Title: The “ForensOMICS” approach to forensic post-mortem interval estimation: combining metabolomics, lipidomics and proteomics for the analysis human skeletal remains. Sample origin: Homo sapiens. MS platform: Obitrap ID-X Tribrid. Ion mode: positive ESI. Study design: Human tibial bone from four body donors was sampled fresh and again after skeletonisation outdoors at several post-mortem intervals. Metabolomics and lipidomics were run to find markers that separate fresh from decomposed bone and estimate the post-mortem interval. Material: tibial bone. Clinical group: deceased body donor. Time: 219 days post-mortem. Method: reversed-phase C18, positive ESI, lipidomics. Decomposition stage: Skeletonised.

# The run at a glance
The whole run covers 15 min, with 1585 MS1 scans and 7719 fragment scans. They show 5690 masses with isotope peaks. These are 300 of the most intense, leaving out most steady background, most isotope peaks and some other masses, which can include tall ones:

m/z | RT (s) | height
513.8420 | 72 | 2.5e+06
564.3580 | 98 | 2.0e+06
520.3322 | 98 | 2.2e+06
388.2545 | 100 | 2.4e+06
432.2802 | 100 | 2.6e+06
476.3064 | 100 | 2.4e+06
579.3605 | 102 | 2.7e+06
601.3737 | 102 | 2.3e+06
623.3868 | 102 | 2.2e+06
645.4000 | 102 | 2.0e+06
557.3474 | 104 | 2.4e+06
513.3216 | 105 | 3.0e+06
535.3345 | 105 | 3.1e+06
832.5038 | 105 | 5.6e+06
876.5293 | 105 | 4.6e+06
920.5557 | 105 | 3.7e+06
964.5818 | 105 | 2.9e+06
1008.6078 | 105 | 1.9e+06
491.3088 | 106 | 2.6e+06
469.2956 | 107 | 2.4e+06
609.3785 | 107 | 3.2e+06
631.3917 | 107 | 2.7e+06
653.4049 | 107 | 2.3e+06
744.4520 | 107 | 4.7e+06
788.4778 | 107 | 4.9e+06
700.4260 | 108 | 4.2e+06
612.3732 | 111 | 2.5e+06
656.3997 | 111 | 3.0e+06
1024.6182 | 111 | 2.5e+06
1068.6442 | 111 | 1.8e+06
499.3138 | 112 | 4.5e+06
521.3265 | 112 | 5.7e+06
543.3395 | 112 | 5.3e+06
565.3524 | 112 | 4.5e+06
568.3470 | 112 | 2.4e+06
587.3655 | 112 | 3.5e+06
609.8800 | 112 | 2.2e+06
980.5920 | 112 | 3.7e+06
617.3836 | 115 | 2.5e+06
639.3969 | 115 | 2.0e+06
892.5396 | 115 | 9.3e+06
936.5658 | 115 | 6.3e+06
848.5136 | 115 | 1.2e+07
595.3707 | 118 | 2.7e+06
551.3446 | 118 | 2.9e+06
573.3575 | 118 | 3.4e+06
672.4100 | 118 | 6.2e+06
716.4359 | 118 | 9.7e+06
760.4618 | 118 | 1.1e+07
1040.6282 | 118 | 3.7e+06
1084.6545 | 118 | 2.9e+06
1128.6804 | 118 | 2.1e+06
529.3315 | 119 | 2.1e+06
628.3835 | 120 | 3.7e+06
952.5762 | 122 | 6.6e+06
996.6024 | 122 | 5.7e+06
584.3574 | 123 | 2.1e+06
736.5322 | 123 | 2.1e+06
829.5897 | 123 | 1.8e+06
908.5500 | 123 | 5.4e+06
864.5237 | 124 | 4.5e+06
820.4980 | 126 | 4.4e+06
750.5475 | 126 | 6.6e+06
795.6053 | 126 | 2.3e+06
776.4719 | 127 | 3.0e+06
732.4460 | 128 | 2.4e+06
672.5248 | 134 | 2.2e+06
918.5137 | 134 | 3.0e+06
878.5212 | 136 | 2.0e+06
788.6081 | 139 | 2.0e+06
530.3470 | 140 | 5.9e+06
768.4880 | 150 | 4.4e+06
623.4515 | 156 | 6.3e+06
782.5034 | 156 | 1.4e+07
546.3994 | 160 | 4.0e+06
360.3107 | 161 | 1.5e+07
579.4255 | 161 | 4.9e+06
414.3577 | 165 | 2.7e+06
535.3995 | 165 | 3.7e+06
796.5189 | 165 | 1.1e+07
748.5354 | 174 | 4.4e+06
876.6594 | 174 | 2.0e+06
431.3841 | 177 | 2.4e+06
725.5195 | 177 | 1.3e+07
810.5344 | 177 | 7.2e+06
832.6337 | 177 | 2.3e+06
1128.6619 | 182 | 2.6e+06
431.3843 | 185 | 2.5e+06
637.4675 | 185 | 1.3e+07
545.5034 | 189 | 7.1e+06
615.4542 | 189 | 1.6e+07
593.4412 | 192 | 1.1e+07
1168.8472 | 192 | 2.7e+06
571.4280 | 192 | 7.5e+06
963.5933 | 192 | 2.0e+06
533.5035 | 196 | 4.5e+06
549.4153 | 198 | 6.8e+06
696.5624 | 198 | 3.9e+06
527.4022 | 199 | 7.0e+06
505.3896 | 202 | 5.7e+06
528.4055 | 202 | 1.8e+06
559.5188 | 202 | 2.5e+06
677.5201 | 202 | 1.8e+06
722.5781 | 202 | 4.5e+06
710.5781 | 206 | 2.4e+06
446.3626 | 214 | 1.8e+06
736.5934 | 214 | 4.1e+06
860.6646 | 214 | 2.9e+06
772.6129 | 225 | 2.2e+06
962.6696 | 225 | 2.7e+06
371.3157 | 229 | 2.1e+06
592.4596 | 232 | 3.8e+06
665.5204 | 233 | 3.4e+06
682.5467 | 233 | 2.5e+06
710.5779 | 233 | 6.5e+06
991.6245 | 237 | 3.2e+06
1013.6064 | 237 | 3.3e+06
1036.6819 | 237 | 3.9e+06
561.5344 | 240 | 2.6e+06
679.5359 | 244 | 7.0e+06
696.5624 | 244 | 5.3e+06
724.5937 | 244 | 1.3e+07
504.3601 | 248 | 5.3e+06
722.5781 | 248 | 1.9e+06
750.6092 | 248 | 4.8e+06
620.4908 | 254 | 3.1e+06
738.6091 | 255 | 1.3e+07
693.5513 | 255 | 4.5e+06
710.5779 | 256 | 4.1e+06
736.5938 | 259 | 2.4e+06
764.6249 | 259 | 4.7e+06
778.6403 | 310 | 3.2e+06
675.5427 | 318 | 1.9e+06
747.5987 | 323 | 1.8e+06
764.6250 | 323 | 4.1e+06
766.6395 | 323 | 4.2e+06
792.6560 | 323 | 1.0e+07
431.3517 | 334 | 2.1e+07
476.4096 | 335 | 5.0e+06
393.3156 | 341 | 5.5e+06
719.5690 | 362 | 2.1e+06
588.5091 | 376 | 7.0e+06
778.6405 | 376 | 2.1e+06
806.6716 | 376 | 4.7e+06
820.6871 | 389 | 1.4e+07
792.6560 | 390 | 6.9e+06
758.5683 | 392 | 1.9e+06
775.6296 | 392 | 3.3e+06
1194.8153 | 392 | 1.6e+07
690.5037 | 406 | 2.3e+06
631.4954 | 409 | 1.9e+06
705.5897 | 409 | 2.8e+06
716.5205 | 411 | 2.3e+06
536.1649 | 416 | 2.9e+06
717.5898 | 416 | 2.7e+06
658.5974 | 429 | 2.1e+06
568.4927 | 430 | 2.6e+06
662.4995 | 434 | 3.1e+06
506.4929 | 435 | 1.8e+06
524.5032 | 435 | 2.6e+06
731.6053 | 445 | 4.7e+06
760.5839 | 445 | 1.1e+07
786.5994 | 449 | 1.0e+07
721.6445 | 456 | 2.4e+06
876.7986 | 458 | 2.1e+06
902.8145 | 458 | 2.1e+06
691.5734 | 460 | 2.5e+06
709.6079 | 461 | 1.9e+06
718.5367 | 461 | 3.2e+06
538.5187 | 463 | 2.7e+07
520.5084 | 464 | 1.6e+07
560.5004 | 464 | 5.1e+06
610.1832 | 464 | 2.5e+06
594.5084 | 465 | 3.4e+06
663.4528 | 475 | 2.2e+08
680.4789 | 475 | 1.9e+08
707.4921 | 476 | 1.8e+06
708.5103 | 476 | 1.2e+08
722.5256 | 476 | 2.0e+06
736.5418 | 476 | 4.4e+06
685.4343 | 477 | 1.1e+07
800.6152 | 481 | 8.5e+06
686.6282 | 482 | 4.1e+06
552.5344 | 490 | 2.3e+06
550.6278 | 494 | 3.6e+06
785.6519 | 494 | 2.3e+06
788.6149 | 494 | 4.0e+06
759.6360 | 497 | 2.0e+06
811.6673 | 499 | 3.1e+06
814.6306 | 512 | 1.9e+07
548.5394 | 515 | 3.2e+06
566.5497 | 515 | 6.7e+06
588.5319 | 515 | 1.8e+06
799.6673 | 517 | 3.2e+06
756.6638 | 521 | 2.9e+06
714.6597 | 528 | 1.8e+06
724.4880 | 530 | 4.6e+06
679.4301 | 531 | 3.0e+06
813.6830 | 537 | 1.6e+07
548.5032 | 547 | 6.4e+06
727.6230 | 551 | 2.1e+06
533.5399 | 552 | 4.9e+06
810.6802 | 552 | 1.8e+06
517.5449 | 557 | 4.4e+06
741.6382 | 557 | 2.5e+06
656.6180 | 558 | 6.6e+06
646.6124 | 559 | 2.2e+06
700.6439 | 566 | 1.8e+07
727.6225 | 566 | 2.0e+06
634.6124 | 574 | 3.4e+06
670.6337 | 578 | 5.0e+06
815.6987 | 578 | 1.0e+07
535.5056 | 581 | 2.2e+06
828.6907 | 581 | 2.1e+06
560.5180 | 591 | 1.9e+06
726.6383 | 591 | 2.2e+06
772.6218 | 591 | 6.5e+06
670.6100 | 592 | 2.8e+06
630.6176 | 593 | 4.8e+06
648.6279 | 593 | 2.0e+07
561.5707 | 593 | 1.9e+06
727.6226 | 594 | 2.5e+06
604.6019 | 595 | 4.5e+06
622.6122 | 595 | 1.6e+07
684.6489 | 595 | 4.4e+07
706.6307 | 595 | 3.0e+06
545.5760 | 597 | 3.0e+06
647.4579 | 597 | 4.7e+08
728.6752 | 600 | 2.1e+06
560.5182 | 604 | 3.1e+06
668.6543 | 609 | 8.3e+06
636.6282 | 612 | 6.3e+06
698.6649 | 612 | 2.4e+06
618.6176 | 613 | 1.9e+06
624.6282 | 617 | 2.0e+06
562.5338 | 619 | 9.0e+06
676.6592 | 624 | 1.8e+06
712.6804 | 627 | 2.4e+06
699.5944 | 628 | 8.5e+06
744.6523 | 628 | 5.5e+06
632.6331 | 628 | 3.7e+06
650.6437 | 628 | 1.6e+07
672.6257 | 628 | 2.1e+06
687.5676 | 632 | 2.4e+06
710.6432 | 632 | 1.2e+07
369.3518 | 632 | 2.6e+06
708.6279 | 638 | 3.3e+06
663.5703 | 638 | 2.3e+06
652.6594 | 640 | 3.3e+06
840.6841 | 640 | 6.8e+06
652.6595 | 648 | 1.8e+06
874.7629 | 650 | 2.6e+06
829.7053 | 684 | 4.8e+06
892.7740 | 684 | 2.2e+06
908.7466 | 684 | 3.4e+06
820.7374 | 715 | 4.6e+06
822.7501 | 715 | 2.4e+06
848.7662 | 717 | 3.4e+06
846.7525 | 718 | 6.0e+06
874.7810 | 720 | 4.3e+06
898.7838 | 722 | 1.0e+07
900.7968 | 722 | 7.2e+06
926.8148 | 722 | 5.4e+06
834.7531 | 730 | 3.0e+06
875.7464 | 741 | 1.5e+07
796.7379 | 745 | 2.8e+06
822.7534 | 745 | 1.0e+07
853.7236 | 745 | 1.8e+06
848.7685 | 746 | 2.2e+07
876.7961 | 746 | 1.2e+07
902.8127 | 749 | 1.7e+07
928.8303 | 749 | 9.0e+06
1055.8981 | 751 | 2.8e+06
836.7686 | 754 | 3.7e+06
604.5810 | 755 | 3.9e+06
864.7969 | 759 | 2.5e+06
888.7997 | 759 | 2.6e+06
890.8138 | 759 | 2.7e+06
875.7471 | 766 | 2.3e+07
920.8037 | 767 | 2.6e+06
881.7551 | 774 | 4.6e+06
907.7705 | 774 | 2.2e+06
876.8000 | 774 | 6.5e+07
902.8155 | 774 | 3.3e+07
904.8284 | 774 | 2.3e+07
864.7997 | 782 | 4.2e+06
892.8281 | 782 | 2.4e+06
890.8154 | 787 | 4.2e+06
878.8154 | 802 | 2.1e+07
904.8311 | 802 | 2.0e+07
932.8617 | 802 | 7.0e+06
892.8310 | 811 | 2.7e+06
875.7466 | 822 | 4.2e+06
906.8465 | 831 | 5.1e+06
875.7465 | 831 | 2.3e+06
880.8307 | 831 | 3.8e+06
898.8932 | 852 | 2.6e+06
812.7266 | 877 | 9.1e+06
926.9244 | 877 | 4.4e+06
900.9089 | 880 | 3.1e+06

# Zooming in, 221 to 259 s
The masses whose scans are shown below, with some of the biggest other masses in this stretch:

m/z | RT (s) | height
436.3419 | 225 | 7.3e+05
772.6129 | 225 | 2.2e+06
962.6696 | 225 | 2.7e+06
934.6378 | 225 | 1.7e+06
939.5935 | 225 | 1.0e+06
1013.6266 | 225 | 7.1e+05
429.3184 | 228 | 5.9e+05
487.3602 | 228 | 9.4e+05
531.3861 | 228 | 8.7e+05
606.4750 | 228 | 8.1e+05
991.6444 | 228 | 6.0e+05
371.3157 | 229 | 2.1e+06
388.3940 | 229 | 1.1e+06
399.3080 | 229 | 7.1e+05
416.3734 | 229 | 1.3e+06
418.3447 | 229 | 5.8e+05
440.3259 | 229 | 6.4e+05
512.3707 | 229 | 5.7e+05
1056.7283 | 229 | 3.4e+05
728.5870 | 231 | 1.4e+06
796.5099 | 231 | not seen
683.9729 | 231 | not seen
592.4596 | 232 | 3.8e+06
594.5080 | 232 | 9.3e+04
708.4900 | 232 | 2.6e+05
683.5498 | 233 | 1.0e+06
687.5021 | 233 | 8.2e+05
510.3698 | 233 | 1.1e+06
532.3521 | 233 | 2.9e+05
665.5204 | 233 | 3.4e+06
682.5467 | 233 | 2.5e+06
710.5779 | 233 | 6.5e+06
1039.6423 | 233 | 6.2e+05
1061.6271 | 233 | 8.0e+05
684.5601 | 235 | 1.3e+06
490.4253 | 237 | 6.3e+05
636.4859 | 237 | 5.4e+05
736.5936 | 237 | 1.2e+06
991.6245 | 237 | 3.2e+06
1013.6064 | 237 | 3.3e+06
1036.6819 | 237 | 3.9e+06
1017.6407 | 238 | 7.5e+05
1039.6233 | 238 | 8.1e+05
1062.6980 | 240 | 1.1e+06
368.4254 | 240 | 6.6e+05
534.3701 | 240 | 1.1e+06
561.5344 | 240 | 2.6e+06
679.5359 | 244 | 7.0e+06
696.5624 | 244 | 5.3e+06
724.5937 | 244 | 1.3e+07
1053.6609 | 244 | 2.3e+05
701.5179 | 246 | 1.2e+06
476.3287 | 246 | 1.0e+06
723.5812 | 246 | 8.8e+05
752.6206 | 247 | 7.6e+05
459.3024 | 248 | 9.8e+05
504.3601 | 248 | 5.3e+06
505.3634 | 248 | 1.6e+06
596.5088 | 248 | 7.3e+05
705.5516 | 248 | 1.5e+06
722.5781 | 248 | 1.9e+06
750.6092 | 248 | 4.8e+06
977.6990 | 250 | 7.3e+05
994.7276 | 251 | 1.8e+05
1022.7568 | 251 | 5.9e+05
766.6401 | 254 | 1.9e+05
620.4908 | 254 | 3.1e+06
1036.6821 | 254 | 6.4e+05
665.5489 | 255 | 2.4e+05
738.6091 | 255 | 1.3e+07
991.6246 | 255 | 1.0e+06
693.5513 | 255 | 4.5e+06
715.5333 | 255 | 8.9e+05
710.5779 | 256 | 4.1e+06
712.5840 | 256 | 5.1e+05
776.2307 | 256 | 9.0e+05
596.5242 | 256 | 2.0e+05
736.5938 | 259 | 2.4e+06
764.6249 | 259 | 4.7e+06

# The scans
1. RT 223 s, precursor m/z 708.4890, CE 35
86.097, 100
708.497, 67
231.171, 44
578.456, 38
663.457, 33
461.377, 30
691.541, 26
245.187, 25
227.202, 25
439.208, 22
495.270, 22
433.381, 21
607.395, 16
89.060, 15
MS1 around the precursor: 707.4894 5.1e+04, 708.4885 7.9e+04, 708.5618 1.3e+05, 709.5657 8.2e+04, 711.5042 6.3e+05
By mass alone: 89.060 C4H9O2+, 86.097 C5H12N+. Possible markers: 89.060 (polyethylene glycol unit), 86.097 (leucine or isoleucine immonium). Formula: undetermined. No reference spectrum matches. The spectrum may be mixed.

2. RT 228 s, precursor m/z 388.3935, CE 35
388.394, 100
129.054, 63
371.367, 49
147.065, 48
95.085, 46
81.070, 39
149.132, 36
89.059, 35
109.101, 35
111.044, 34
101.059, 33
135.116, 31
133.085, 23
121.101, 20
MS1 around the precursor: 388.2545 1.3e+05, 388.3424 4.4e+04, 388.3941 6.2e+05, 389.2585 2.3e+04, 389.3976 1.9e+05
Ion formula probably C27H50N+. Confidence 0.70. Class: Steroids and steroid derivatives.
Peaks: m/z 388.394 C27H50N+ precursor; m/z 371.367 C27H47+; m/z 149.132 C11H17+; m/z 135.116 C10H15+; m/z 121.101 C9H13+; m/z 109.101 C8H13+; m/z 95.085 C7H11+; m/z 81.070 C6H9+

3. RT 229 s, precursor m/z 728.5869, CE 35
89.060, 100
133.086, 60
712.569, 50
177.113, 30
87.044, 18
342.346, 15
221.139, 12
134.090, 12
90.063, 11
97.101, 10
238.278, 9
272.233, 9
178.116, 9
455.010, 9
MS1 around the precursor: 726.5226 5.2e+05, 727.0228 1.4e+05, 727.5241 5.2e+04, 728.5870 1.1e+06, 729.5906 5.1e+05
[M+NH4]+ of C38H78O11; a weak lead is CCCCCCCCCCCCCCCCCCOCCOCCOCCOCCOCCOCCOCCOCCOCCOCCO or something close to it. Confidence 0.55. Class: Organooxygen compounds. This scan alone may not settle the call.
Peaks: m/z 97.101 C7H13+; m/z 87.044 C4H7O2+

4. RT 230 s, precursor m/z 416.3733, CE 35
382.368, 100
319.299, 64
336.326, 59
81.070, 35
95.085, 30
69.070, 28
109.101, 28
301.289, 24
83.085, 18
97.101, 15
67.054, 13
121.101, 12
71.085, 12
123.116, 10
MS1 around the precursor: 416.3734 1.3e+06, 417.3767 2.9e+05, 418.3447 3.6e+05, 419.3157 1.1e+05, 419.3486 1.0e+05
Level 4: C24H50NO4+.
Peaks: m/z 336.326 C22H42NO+; m/z 319.299 C22H39O+; m/z 301.289 C22H37+; m/z 123.116 C9H15+; m/z 121.101 C9H13+; m/z 109.101 C8H13+; m/z 97.101 C7H13+; m/z 95.085 C7H11+; m/z 83.085 C6H11+; m/z 81.070 C6H9+; m/z 71.085 C5H11+; m/z 69.070 C5H9+; m/z 67.054 C5H7+

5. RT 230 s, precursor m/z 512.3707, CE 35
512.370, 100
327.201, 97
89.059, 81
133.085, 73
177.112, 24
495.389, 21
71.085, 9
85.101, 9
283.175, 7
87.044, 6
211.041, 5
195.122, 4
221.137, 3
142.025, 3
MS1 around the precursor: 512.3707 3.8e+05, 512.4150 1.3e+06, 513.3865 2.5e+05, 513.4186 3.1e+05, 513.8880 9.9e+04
Ion formula probably C25H55NO7P+. This spectrum alone may not be enough to confirm it. Confidence 0.70. The spectrum may be mixed.
Peaks: m/z 512.370 C25H55NO7P+ precursor; m/z 87.044 C4H7O2+; m/z 85.101 C6H13+; m/z 71.085 C5H11+

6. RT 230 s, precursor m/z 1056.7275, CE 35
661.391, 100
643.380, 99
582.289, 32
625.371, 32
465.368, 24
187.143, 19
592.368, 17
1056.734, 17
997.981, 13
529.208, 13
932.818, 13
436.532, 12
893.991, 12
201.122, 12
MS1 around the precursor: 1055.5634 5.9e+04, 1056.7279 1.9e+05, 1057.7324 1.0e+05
Formula: undetermined. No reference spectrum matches.

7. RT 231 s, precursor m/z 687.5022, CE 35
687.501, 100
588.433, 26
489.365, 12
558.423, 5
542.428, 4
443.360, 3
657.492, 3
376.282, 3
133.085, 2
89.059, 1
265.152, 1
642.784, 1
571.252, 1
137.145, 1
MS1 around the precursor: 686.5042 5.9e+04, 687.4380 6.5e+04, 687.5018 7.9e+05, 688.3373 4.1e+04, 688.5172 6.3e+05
Likely formula C37H68N4O6 ([M+Na]+, ion C37H68N4NaO6+). Confidence 0.86.
Peaks: m/z 687.501 C37H68N4NaO6+ precursor; m/z 657.492 C36H66N4NaO5+; m/z 558.423 C31H57N3NaO4+; m/z 542.428 C31H57N3NaO3+

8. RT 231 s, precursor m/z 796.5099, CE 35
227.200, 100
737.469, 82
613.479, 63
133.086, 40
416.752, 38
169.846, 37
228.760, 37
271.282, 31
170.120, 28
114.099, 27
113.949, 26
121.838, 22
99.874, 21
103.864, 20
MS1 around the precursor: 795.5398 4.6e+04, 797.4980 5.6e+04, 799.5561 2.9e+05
Formula: undetermined. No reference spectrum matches.

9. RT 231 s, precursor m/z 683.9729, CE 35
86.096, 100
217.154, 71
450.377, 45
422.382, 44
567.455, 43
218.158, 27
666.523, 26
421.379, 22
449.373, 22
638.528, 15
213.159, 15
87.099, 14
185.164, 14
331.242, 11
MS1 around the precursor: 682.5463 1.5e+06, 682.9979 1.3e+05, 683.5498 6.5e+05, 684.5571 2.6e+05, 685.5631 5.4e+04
By mass alone: 86.096 C5H12N+. Possible markers: 86.096 (leucine or isoleucine immonium). Formula: undetermined. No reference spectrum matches.

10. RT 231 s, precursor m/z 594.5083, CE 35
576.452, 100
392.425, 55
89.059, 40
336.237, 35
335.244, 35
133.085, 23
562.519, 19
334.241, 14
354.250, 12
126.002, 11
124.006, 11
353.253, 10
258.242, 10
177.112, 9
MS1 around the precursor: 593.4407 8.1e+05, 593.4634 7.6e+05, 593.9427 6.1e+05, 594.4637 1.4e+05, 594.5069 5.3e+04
Ion formula probably C36H68NO5+. This ion alone may not settle the call. The spectrum may be mixed.

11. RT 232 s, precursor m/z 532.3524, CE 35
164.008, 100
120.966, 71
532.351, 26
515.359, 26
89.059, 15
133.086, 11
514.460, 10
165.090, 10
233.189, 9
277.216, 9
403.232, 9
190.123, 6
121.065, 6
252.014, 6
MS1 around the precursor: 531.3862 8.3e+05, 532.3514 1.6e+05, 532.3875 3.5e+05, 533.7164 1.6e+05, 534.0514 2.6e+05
The ion is C29H52NNaO4P+. This ion alone may not settle the call. The spectrum may be mixed.

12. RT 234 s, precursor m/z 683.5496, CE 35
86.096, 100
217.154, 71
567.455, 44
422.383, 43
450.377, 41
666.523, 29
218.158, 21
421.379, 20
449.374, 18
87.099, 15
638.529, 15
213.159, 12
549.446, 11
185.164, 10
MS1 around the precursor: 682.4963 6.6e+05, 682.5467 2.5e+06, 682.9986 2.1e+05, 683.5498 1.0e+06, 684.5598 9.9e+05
Likely formula C37H68N4O6 ([M+NH4]+, ion C37H72N5O6+). The selected precursor is its M+1 isotope peak. Confidence 0.72.

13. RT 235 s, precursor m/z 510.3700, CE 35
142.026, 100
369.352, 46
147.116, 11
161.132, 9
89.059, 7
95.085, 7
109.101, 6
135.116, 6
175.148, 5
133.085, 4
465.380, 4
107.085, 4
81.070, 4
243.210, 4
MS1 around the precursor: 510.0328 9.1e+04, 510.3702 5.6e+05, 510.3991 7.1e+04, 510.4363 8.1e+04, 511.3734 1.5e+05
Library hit: CC(C)CCCC(C)C1CCC2C3CC=C4CC(OP(=O)(O)OCCN)CCC4(C)C3CCC12C; C29H52NO4P; [M+H]+. No standard was run, so an isomer is possible.
Peaks: m/z 369.352 C27H45+; m/z 243.210 C18H27+; m/z 175.148 C13H19+; m/z 161.132 C12H17+; m/z 147.116 C11H15+; m/z 142.026 C2H9NO4P+; m/z 135.116 C10H15+; m/z 109.101 C8H13+; m/z 107.085 C8H11+; m/z 95.085 C7H11+; m/z 81.070 C6H9+

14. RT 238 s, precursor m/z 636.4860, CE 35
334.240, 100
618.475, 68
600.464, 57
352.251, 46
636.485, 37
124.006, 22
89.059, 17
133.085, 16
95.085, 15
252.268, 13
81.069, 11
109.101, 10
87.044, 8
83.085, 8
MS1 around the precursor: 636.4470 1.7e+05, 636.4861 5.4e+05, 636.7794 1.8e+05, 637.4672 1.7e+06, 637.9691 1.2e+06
Ion formula probably C34H70NO7S+. This ion alone may not settle the call. Confidence 0.90.
Peaks: m/z 636.485 C34H70NO7S+ precursor; m/z 618.475 C34H68NO6S+; m/z 600.464 C34H66NO5S+; m/z 352.251 C17H38NO4S+; m/z 334.240 C17H36NO3S+; m/z 252.268 C17H34N+; m/z 124.006 C2H6NO3S+; m/z 109.101 C8H13+; m/z 95.085 C7H11+; m/z 87.044 C4H7O2+; m/z 83.085 C6H11+; m/z 81.069 C6H9+

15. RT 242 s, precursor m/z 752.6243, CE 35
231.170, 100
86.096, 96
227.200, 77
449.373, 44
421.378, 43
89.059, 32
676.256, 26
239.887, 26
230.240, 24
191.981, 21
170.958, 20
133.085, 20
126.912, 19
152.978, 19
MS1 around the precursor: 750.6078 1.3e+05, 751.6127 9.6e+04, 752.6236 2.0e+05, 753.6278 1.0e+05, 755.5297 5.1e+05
By mass alone: 89.059 C4H9O2+, 86.096 C5H12N+. Possible markers: 89.059 (polyethylene glycol unit), 86.096 (leucine or isoleucine immonium). Formula: undetermined. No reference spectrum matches.

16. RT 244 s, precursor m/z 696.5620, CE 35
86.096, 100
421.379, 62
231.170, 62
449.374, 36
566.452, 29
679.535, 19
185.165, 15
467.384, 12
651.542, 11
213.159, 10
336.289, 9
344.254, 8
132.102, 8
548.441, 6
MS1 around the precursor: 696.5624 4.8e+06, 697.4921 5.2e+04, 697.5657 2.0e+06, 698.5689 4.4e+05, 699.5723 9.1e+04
Likely formula C38H70N4O6 ([M+NH4]+, ion C38H74N5O6+). Confidence 0.91.
Peaks: m/z 679.535 C38H71N4O6+; m/z 651.542 C37H71N4O5+; m/z 566.452 C32H60N3O5+; m/z 548.441 C32H58N3O4+; m/z 467.384 C27H51N2O4+; m/z 449.374 C27H49N2O3+; m/z 421.379 C26H49N2O2+; m/z 336.289 C21H38NO2+; m/z 231.170 C11H23N2O3+; m/z 213.159 C11H21N2O2+; m/z 185.165 C10H21N2O+; m/z 132.102 C6H14NO2+; m/z 86.096 C5H12N+

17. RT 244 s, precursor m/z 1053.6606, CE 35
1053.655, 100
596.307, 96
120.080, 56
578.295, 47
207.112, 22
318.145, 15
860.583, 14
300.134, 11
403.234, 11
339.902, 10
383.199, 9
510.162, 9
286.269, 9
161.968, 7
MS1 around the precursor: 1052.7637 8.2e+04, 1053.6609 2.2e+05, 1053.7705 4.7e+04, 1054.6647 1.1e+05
By mass alone: 120.080 C8H10N+. Possible markers: 120.080 (phenylalanine immonium). Formula: undetermined. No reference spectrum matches.

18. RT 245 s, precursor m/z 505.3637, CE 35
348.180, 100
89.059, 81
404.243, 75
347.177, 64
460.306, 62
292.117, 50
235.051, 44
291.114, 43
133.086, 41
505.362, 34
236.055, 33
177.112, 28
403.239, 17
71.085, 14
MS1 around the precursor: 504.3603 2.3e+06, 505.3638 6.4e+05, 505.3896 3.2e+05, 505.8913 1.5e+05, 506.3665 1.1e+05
Losses from the precursor: C2H7N to 460.306. By mass alone: 89.059 C4H9O2+, 71.085 C5H11+. Possible markers: 89.059 (polyethylene glycol unit). Formula: undetermined. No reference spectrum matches.

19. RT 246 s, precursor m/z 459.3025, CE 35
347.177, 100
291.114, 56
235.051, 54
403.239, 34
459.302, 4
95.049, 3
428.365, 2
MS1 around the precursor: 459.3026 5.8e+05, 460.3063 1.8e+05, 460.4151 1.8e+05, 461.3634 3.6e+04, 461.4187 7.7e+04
Likely formula C28H43O3P ([M+H]+, ion C28H44O3P+). Confidence 0.89. Class: Benzene and substituted derivatives.
Possible structures for C28H43O3P [M+H]+ (probability): bis(2,4-ditert-butylphenyl) hydrogen phosphite, CC(C)(C)c1ccc(OP(O)Oc2ccc(C(C)(C)C)cc2C(C)(C)C)c(C(C)(C)C)c1 0.49; bis(3,5-ditert-butylphenyl) hydrogen phosphite, CC(C)(C)c1cc(OP(O)Oc2cc(C(C)(C)C)cc(C(C)(C)C)c2)cc(C(C)(C)C)c1 0.03; bis(3,4-ditert-butylphenyl) hydrogen phosphite, CC(C)(C)c1ccc(OP(O)Oc2ccc(C(C)(C)C)c(C(C)(C)C)c2)cc1C(C)(C)C 0.03; other 0.45
Peaks: m/z 459.302 C28H44O3P+ precursor; m/z 403.239 C24H36O3P+; m/z 347.177 C20H28O3P+; m/z 291.114 C16H20O3P+; m/z 235.051 C12H12O3P+

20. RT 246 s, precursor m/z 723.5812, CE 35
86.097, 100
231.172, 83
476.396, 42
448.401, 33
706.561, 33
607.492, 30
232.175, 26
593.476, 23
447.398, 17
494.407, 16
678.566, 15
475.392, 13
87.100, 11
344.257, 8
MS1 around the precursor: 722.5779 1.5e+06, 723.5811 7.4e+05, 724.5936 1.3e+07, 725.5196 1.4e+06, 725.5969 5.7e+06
Ion formula probably C40H76N5O6+. The selected precursor is its M+1 isotope peak. Confidence 0.72.

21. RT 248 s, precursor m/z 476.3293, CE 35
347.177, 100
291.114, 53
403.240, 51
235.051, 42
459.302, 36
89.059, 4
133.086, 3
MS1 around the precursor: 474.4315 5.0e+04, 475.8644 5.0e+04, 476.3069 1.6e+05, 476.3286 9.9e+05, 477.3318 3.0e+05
Comes out with scan 19, and together they fit one molecule, C28H43O3P, as [M+H]+ there and [M+NH4]+ here. [M+NH4]+ of C28H43O3P; best candidate, uncertain: bis(2,4-ditert-butylphenyl) hydrogen phosphite, CC(C)(C)c1ccc(OP(O)Oc2ccc(C(C)(C)C)cc2C(C)(C)C)c(C(C)(C)C)c1. Confidence 0.57. Class: Benzene and substituted derivatives.
Possible structures for C28H43O3P [M+NH4]+ (probability): bis(2,4-ditert-butylphenyl) hydrogen phosphite, CC(C)(C)c1ccc(OP(O)Oc2ccc(C(C)(C)C)cc2C(C)(C)C)c(C(C)(C)C)c1 0.57; other 0.43
Peaks: m/z 459.302 C28H44O3P+; m/z 403.240 C24H36O3P+; m/z 347.177 C20H28O3P+; m/z 291.114 C16H20O3P+; m/z 235.051 C12H12O3P+

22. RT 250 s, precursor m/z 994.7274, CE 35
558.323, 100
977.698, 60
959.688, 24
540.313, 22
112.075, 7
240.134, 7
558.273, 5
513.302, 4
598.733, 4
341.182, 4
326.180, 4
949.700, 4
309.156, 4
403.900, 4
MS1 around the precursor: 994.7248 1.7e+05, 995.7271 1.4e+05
Losses from the precursor: NH3 to 977.698, H2O + NH3 to 959.688. By mass alone: 112.075 C6H10NO+. Formula: undetermined. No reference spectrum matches.

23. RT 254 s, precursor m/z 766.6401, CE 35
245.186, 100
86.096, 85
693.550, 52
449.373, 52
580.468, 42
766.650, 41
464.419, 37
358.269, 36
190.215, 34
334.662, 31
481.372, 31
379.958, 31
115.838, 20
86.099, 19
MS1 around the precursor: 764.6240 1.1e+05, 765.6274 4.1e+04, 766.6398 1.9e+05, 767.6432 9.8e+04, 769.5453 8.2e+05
By mass alone: 86.096 C5H12N+. Possible markers: 86.096 (leucine or isoleucine immonium). Formula: undetermined. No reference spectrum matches.

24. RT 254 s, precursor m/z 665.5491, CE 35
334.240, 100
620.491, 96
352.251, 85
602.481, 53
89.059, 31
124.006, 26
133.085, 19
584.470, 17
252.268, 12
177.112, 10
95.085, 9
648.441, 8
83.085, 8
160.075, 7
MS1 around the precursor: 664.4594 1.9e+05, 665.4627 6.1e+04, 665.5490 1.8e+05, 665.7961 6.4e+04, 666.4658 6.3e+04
Losses from the precursor: C2H7N to 620.491. By mass alone: 95.085 C7H11+, 89.059 C4H9O2+, 83.085 C6H11+. Possible markers: 89.059 (polyethylene glycol unit). Formula: undetermined. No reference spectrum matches. The spectrum may be mixed.

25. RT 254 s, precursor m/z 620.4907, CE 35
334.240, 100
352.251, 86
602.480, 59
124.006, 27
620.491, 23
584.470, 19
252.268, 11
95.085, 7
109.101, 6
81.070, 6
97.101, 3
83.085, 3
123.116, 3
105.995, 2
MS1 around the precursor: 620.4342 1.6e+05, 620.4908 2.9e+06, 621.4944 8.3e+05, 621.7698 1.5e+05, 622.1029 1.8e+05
The ion is C34H70NO6S+. Confidence 0.96. Class: Fatty Acyls.
Peaks: m/z 620.491 C34H70NO6S+ precursor; m/z 602.480 C34H68NO5S+; m/z 584.470 C34H66NO4S+; m/z 352.251 C17H38NO4S+; m/z 334.240 C17H36NO3S+; m/z 252.268 C17H34N+; m/z 124.006 C2H6NO3S+; m/z 109.101 C8H13+; m/z 95.085 C7H11+; m/z 81.070 C6H9+

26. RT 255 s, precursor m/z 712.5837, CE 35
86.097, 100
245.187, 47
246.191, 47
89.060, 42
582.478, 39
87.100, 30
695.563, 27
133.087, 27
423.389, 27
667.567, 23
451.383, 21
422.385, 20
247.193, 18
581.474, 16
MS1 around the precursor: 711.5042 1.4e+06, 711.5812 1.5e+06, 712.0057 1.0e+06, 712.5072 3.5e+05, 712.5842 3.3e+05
Formula: undetermined. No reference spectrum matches. The spectrum may be mixed.

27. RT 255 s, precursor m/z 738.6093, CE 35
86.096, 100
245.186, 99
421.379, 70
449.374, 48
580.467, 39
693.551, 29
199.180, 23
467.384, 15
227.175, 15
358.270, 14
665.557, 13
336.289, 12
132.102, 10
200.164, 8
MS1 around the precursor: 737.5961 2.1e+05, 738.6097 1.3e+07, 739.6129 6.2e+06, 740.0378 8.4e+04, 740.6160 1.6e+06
Losses from the precursor: C2H7N to 693.551. By mass alone: 132.102 C6H14NO2+, 86.096 C5H12N+. Possible markers: 86.096 (leucine or isoleucine immonium). Formula: undetermined. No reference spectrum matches.

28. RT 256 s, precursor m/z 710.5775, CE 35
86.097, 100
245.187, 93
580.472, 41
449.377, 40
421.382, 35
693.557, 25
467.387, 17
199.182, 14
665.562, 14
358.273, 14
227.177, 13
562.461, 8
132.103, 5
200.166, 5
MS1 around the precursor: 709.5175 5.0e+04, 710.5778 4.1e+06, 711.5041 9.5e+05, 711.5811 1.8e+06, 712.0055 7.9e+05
Likely formula C39H72N4O6 ([M+NH4]+, ion C39H76N5O6+). This ion alone may not settle the call. Confidence 0.83.
Peaks: m/z 358.273 C23H36NO2+; m/z 245.187 C15H23N3+•; m/z 86.097 C5H12N+

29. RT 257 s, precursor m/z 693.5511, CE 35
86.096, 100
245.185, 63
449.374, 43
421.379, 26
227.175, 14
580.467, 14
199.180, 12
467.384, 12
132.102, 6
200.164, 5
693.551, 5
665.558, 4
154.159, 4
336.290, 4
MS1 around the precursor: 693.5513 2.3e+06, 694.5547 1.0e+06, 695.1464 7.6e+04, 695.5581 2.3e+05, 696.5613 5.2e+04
Comes out with scan 28, and together they fit one molecule, C39H72N4O6, as [M+NH4]+ there and [M+H]+ here. That would make the ion C39H73N4O6+.
Peaks: m/z 693.551 C39H73N4O6+ precursor; m/z 580.467 C33H62N3O5+; m/z 467.384 C27H51N2O4+; m/z 449.374 C27H49N2O3+; m/z 421.379 C26H49N2O2+; m/z 245.185 C12H25N2O3+; m/z 227.175 C12H23N2O2+; m/z 200.164 C11H22NO2+; m/z 199.180 C11H23N2O+; m/z 132.102 C6H14NO2+; m/z 86.096 C5H12N+

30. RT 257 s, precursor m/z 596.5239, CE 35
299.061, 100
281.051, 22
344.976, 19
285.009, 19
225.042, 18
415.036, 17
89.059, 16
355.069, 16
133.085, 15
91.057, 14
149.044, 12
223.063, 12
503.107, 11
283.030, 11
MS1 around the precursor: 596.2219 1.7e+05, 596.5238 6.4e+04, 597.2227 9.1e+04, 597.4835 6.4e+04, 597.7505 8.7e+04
By mass alone: 89.059 C4H9O2+. Possible markers: 89.059 (polyethylene glycol unit). Formula: undetermined. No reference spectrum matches. The spectrum may be mixed.

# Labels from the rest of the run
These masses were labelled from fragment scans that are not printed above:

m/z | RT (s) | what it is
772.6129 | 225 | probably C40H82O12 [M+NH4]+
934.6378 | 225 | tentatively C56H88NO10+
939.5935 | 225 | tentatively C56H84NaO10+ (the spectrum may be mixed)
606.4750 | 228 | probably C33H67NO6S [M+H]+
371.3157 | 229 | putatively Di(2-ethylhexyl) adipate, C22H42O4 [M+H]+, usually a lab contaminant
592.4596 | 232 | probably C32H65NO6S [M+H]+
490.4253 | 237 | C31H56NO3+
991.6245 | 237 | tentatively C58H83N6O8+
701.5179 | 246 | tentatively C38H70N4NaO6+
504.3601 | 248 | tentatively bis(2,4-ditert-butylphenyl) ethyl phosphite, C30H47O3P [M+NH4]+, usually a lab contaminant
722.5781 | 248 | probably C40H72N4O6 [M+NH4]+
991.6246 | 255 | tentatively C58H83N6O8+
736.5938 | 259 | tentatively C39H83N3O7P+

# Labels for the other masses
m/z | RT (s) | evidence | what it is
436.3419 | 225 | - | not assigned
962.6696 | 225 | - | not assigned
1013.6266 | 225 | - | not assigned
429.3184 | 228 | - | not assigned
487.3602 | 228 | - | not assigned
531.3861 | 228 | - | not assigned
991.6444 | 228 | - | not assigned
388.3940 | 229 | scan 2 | tentatively C27H50N+
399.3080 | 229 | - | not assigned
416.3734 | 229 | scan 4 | C24H50NO4+
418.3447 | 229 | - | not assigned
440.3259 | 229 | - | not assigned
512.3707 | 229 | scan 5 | tentatively C25H55NO7P+ (the spectrum may be mixed)
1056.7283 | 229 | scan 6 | not assigned
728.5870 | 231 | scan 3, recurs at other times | tentatively CCCCCCCCCCCCCCCCCCOCCOCCOCCOCCOCCOCCOCCOCCOCCOCCO or an isomer, C38H78O11 [M+NH4]+, usually a lab contaminant (perhaps background, or a peak's tail)
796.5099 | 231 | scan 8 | not assigned
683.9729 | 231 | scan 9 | not assigned
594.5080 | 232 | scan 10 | tentatively C36H68NO5+ (the spectrum may be mixed)
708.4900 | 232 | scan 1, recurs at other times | not assigned (perhaps background, or a peak's tail)
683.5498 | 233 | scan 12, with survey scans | probably an isotope peak of 682.5467
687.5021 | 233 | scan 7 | probably C37H68N4O6 [M+Na]+
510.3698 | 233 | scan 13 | putatively CC(C)CCCC(C)C1CCC2C3CC=C4CC(OP(=O)(O)OCCN)CCC4(C)C3CCC12C, C29H52NO4P [M+H]+
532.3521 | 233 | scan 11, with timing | probably [M+Na]+ of the molecule that gives 510.3698 (C29H52NO4P)
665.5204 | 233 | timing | probably [M+H]+ of the molecule that gives 687.5021 (C37H68N4O6)
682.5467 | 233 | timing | probably [M+NH4]+ of the molecule that gives 687.5021 (C37H68N4O6)
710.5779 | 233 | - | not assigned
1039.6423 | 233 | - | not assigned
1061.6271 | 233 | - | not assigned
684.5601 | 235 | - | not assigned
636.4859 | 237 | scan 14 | tentatively C34H70NO7S+
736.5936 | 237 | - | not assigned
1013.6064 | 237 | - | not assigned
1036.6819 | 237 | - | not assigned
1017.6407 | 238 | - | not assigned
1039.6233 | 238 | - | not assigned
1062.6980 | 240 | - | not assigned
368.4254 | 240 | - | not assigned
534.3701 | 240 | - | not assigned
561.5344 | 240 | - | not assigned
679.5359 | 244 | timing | probably [M+H]+ of the molecule that gives 696.5624 (C38H70N4O6)
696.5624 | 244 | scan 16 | probably C38H70N4O6 [M+NH4]+
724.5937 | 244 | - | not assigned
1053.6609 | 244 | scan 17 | not assigned
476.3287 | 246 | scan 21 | tentatively bis(2,4-ditert-butylphenyl) hydrogen phosphite, C28H43O3P [M+NH4]+, usually a lab contaminant
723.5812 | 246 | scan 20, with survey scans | probably an isotope peak of 722.5781
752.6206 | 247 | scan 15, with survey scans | probably an isotope peak of 750.6092
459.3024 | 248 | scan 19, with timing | probably [M+H]+ of the molecule that gives 476.3287 (C28H43O3P), usually a lab contaminant
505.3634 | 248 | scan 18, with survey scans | probably an isotope peak of 504.3601
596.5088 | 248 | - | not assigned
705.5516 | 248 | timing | probably [M+H]+ of the molecule that gives 722.5781 (C40H72N4O6)
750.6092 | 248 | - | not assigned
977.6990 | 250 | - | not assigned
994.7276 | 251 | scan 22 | not assigned
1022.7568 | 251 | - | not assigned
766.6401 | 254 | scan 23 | not assigned
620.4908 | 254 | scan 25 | C34H70NO6S+
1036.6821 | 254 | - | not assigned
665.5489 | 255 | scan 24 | not assigned
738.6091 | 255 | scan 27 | not assigned
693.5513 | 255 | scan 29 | probably C39H72N4O6 [M+H]+
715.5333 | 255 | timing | probably [M+Na]+ of the molecule that gives 693.5513 (C39H72N4O6)
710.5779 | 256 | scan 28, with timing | probably [M+NH4]+ of the molecule that gives 693.5513 (C39H72N4O6)
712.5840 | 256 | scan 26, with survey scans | probably an isotope peak of 710.5779
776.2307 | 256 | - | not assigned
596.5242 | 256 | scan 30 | not assigned
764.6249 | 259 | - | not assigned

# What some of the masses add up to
- At 233 s, 3 masses probably come from one molecule, C37H68N4O6: 687.5021 [M+Na]+, 665.5204 [M+H]+ and 682.5467 [M+NH4]+.
- At 233 s, 2 masses probably come from one molecule, putatively CC(C)CCCC(C)C1CCC2C3CC=C4CC(OP(=O)(O)OCCN)CCC4(C)C3CCC12C (C29H52NO4P): 510.3698 [M+H]+ and 532.3521 [M+Na]+.
- At 244 s, 2 masses probably come from one molecule, C38H70N4O6: 696.5624 [M+NH4]+ and 679.5359 [M+H]+.
- At 246 s, 2 masses probably come from one molecule, tentatively bis(2,4-ditert-butylphenyl) hydrogen phosphite (C28H43O3P), usually a lab contaminant: 476.3287 [M+NH4]+ and 459.3024 [M+H]+.
- At 248 s, 2 masses probably come from one molecule, C40H72N4O6: 722.5781 [M+NH4]+ and 705.5516 [M+H]+.
- At 255 s, 3 masses probably come from one molecule, C39H72N4O6: 693.5513 [M+H]+, 715.5333 [M+Na]+ and 710.5779 [M+NH4]+.